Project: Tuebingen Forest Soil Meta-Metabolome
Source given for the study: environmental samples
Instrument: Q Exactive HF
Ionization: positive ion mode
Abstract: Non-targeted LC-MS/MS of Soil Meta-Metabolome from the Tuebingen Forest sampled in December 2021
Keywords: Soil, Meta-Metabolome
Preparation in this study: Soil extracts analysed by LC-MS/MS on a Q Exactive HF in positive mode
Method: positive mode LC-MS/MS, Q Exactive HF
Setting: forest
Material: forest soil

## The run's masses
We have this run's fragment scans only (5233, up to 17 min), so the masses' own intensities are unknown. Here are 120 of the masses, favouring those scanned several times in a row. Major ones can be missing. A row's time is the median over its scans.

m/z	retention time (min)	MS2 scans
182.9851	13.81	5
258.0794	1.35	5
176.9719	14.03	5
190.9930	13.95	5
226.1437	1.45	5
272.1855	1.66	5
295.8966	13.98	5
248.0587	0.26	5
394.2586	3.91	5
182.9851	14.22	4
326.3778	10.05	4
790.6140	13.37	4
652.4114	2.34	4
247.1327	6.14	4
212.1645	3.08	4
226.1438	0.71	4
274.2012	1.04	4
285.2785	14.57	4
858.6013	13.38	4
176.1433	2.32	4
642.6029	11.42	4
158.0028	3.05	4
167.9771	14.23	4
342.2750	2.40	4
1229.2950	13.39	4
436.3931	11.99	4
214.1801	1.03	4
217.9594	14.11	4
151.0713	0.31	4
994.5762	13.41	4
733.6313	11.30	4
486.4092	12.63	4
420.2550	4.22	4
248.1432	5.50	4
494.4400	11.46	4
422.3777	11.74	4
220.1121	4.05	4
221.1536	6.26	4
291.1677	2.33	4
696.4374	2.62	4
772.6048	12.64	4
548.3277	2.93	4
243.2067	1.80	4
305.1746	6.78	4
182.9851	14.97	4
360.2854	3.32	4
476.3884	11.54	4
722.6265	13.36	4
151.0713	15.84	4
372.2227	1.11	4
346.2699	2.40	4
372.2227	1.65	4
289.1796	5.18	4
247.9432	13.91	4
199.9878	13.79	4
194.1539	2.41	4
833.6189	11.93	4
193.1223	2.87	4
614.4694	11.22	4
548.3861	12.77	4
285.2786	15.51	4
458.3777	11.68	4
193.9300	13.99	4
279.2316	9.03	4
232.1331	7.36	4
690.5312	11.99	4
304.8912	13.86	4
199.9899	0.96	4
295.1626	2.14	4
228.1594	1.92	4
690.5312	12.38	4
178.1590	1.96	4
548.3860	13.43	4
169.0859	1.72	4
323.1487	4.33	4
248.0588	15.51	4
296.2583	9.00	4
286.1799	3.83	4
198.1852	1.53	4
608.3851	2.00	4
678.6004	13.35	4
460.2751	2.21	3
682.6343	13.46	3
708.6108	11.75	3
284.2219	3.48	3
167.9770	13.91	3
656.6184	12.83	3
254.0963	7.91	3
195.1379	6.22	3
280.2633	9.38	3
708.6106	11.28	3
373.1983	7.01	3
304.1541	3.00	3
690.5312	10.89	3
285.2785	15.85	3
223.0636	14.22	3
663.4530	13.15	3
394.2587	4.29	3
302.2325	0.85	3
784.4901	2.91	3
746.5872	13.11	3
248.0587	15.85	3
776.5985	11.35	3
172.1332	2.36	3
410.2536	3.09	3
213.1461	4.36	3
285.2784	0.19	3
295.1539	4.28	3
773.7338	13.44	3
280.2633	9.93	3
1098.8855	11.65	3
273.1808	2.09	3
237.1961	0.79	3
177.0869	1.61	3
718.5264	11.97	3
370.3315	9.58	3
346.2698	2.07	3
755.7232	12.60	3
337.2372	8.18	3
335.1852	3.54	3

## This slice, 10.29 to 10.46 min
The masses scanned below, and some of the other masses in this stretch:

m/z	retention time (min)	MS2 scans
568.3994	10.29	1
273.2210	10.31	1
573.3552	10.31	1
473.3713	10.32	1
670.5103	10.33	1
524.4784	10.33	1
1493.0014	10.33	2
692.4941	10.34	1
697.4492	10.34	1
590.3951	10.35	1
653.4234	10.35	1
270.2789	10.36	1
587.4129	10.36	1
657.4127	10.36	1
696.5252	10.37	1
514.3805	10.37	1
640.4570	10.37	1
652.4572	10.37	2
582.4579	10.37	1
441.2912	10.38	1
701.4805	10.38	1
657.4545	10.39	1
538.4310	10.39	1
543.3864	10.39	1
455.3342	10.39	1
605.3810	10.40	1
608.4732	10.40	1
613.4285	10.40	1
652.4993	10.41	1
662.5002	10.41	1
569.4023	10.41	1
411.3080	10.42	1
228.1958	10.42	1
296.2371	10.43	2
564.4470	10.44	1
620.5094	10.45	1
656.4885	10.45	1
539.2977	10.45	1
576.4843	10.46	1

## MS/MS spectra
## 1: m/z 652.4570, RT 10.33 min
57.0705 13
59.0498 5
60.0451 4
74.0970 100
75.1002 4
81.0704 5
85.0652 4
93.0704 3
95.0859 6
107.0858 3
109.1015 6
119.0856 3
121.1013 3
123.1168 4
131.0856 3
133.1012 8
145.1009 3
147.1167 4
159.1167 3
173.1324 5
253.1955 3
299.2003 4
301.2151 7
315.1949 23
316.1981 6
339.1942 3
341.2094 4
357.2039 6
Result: Assigned ions: 109.1015 C8H13+, 95.0859 C7H11+, 81.0704 C6H9+, 57.0705 C4H9+. The ion is C40H62NO6+.

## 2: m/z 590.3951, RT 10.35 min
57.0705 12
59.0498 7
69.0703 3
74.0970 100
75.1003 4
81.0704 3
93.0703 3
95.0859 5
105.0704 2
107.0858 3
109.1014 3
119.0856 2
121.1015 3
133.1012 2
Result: By mass alone: 74.0970 C4H12N+. Tentative formulas, best first: C36H52N3O4+, score 0.30.

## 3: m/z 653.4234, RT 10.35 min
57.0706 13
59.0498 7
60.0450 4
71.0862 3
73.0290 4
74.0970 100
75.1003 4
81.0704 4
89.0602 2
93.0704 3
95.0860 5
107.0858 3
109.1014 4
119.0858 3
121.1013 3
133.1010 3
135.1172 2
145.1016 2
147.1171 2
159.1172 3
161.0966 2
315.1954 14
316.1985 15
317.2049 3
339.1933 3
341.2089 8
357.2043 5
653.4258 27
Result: By mass alone: 95.0860 C7H11+, 74.0970 C4H12N+.

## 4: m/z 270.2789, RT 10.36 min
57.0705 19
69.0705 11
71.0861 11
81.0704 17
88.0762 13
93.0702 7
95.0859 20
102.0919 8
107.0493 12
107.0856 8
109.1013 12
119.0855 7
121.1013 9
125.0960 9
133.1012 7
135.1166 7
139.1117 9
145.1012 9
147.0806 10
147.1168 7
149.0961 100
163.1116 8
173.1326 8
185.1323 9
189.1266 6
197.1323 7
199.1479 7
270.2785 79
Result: Tentative composition C17H36NO+. A better scan would help confirm this.

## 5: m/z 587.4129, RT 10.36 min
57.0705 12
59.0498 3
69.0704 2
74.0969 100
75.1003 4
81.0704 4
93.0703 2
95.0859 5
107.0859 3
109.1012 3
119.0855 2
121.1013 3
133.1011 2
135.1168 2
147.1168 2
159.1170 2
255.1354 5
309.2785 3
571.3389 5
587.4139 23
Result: The ion is C30H60NaO9+. Another ion of the same compound would help confirm this. Much of the strong signal is not assigned to this ion.

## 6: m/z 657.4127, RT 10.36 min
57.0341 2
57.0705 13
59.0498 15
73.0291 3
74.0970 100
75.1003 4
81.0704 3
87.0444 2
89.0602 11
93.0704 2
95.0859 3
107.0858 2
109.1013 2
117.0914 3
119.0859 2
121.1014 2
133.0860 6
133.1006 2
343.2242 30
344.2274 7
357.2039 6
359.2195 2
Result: The ion is C40H58NaO6+. Another ion of the same compound would help confirm this. Much of the strong signal is not assigned to this ion.

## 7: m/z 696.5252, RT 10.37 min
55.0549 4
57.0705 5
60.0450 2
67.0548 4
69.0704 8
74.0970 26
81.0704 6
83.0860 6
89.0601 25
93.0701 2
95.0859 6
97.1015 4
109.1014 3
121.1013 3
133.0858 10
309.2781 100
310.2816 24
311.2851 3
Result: Fragment formulas: 95.0859 C7H11+, 89.0601 C4H9O2+, 83.0860 C6H11+, 81.0704 C6H9+, 69.0704 C5H9+, 57.0705 C4H9+. The ion is C36H74NO11+.

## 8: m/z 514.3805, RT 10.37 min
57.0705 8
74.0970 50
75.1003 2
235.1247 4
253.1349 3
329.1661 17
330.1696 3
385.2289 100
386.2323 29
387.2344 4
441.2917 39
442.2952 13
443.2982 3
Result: By mass alone: 74.0970 C4H12N+. Tentative formulas, best first: C32H53NO2P+, score 0.26.

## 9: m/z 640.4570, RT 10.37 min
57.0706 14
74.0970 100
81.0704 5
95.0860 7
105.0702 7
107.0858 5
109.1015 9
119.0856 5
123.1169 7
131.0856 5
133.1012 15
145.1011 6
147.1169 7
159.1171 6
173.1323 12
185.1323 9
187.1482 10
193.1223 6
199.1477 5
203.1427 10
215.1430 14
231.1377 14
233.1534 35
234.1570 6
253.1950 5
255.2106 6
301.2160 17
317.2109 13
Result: By mass alone: 173.1323 C13H17+, 123.1169 C9H15+, 109.1015 C8H13+, 95.0860 C7H11+, 74.0970 C4H12N+. Tentative formulas, best first: C39H62NO6+, score 0.84.

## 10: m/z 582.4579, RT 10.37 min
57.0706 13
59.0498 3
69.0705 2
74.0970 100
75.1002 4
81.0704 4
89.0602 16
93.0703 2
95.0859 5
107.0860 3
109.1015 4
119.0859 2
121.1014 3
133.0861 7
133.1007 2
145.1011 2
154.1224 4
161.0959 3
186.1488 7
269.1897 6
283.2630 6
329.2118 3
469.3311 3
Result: The ion is C30H64NO9+. A better scan would help confirm this.

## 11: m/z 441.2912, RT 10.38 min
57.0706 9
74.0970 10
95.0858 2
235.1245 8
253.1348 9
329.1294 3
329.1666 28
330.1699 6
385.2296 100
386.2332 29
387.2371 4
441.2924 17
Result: Precursor loses C4H8 to 385.2296. By mass alone: 74.0970 C4H12N+.

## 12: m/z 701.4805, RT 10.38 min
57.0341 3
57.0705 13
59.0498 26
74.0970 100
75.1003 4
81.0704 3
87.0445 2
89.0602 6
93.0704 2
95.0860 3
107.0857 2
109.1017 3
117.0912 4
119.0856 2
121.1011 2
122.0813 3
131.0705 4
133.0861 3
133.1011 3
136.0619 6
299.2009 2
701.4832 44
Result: The ion is C36H70NaO11+. Another ion of the same compound would help confirm this. Much of the strong signal is not assigned to this ion.

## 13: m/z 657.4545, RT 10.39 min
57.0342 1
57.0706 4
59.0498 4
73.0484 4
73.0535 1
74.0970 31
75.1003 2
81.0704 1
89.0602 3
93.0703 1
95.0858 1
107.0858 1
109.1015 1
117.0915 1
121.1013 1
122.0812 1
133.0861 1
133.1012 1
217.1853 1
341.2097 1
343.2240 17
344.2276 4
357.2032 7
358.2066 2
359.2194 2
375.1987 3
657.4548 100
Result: The ion is C34H66NaO10+. Another ion of the same compound would help confirm this.

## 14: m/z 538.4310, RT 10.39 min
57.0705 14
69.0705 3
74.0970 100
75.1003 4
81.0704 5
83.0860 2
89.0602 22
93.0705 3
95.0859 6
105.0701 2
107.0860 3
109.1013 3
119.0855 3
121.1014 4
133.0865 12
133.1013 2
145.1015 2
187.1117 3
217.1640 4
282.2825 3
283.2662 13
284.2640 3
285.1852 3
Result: Tentative composition C28H60NO8+. Another ion of the same compound would help confirm this.

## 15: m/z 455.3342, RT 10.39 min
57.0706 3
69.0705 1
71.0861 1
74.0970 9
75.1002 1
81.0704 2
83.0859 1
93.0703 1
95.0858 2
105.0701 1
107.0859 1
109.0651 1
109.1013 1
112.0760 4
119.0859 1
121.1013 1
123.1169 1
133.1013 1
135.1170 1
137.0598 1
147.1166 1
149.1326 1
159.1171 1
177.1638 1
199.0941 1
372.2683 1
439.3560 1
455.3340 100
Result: Tentative composition C24H48NaO6+. Another ion of the same compound would help confirm this.

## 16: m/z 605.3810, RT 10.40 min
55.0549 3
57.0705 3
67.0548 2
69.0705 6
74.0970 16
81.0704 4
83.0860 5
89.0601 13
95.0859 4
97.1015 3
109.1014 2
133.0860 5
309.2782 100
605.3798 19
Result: By mass alone: 89.0601 C4H9O2+, 74.0970 C4H12N+, 69.0705 C5H9+.

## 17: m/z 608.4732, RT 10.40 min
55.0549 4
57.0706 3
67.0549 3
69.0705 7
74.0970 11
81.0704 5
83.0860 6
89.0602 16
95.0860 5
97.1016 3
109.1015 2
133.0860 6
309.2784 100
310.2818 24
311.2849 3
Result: Fragment formulas: 309.2784 C20H37O2+, 69.0705 C5H9+. Likely formula C32H62O9 ([M+NH4]+, ion C32H66NO9+).
Structure candidates for C32H62O9 [M+NH4]+, most likely first: CCCCCCCCC=CCCCCCCCC(=O)OCCOCCOCCOCCOCCOCCOCCO (in silico) (17%); other (83%)

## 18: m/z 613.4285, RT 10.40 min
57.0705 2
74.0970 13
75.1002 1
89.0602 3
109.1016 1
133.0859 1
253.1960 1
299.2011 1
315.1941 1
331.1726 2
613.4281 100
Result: Elutes with scan 17, and the two masses fit one molecule, C32H62O9, as [M+NH4]+ there and [M+Na]+ here. That would make the ion C32H62NaO9+.

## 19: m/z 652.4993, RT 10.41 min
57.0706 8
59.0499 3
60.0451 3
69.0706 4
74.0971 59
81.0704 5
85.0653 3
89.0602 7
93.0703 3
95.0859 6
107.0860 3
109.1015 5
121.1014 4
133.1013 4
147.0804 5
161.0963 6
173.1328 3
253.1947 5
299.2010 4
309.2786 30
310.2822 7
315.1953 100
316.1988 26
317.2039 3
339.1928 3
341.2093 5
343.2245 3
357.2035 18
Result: The ion is C34H70NO10+. A better scan would help confirm this.

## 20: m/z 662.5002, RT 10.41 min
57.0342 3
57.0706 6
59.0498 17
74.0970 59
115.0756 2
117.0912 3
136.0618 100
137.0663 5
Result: [M+H]+ of C40H63N5O3; a weak lead is adenosylhopane, CC(CCC1OC(n2cnc3c(N)ncnc32)C(O)C1O)C1CCC2(C)C1CCC1(C)C2CCC2C3(C)CCCC(C)(C)C3CCC21C or something close to it.
Structure candidates for C40H63N5O3 [M+H]+, most likely first: adenosylhopane, CC(CCC1OC(n2cnc3c(N)ncnc32)C(O)C1O)C1CCC2(C)C1CCC1(C)C2CCC2C3(C)CCCC(C)(C)C3CCC21C (20%); CC(CCC1OC(n2cnc3c(N)ncnc32)C(O)C1O)C1CC2CCC3(C)C(CCC4C5(C)CCCC(C)(C)C5CCC43C)C2(C)C1 (3%); other (77%)

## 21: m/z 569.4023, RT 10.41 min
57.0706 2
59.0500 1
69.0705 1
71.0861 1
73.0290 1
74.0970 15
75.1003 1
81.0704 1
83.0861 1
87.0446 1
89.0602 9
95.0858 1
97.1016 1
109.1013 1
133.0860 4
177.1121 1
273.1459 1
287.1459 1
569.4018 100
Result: The ion is C30H58NaO8+. Another ion of the same compound would help confirm this.

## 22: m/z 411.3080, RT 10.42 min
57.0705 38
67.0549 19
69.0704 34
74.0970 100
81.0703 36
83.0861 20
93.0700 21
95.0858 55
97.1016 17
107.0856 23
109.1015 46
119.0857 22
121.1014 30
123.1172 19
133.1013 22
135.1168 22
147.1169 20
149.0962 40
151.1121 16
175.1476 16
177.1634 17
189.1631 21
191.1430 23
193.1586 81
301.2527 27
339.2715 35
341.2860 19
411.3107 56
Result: By mass alone: 149.0962 C10H13O+, 109.1015 C8H13+, 95.0858 C7H11+, 81.0703 C6H9+, 74.0970 C4H12N+.

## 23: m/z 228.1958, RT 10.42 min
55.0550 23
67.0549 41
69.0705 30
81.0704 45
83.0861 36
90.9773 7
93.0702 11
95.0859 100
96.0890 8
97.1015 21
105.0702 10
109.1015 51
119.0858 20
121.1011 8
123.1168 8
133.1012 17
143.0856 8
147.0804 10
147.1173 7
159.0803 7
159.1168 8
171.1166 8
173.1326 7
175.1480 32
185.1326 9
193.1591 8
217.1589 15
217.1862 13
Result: Fragments: 109.1015 C8H13+, 95.0859 C7H11+. The ion is C13H26NO2+.

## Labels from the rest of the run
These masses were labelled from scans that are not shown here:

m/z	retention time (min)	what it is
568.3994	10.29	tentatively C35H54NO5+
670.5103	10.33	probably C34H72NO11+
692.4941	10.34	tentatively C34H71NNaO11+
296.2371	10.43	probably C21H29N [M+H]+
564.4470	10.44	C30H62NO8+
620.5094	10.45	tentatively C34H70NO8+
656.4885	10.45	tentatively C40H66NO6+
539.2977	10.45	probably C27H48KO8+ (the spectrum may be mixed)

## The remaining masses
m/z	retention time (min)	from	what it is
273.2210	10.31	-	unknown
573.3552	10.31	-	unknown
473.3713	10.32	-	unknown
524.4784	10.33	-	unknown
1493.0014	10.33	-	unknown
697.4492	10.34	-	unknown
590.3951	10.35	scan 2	unknown
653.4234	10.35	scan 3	unknown
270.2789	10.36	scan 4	tentatively C17H36NO+
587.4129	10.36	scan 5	probably C30H60NaO9+ (the spectrum may be mixed)
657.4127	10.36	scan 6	probably C40H58NaO6+ (the spectrum may be mixed)
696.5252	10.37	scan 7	probably C36H74NO11+
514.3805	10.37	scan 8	unknown
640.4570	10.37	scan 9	unknown
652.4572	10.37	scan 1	C40H62NO6+
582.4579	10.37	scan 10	probably C30H64NO9+
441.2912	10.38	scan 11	unknown
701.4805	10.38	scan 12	probably C36H70NaO11+ (the spectrum may be mixed)
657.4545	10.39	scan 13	probably C34H66NaO10+
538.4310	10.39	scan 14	tentatively C28H60NO8+
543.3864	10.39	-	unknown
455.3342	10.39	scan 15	tentatively C24H48NaO6+
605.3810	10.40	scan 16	unknown
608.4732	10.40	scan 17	probably C32H62O9 [M+NH4]+
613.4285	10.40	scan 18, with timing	probably [M+Na]+ of the molecule that gives 608.4732 (C32H62O9)
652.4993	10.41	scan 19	probably C34H70NO10+
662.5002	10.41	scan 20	tentatively adenosylhopane or an isomer, C40H63N5O3 [M+H]+
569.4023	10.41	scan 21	probably C30H58NaO8+
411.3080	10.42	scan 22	unknown
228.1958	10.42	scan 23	C13H26NO2+
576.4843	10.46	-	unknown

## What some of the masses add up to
- At 10.40 min, 2 masses probably come from one molecule, C32H62O9: 608.4732 [M+NH4]+ and 613.4285 [M+Na]+.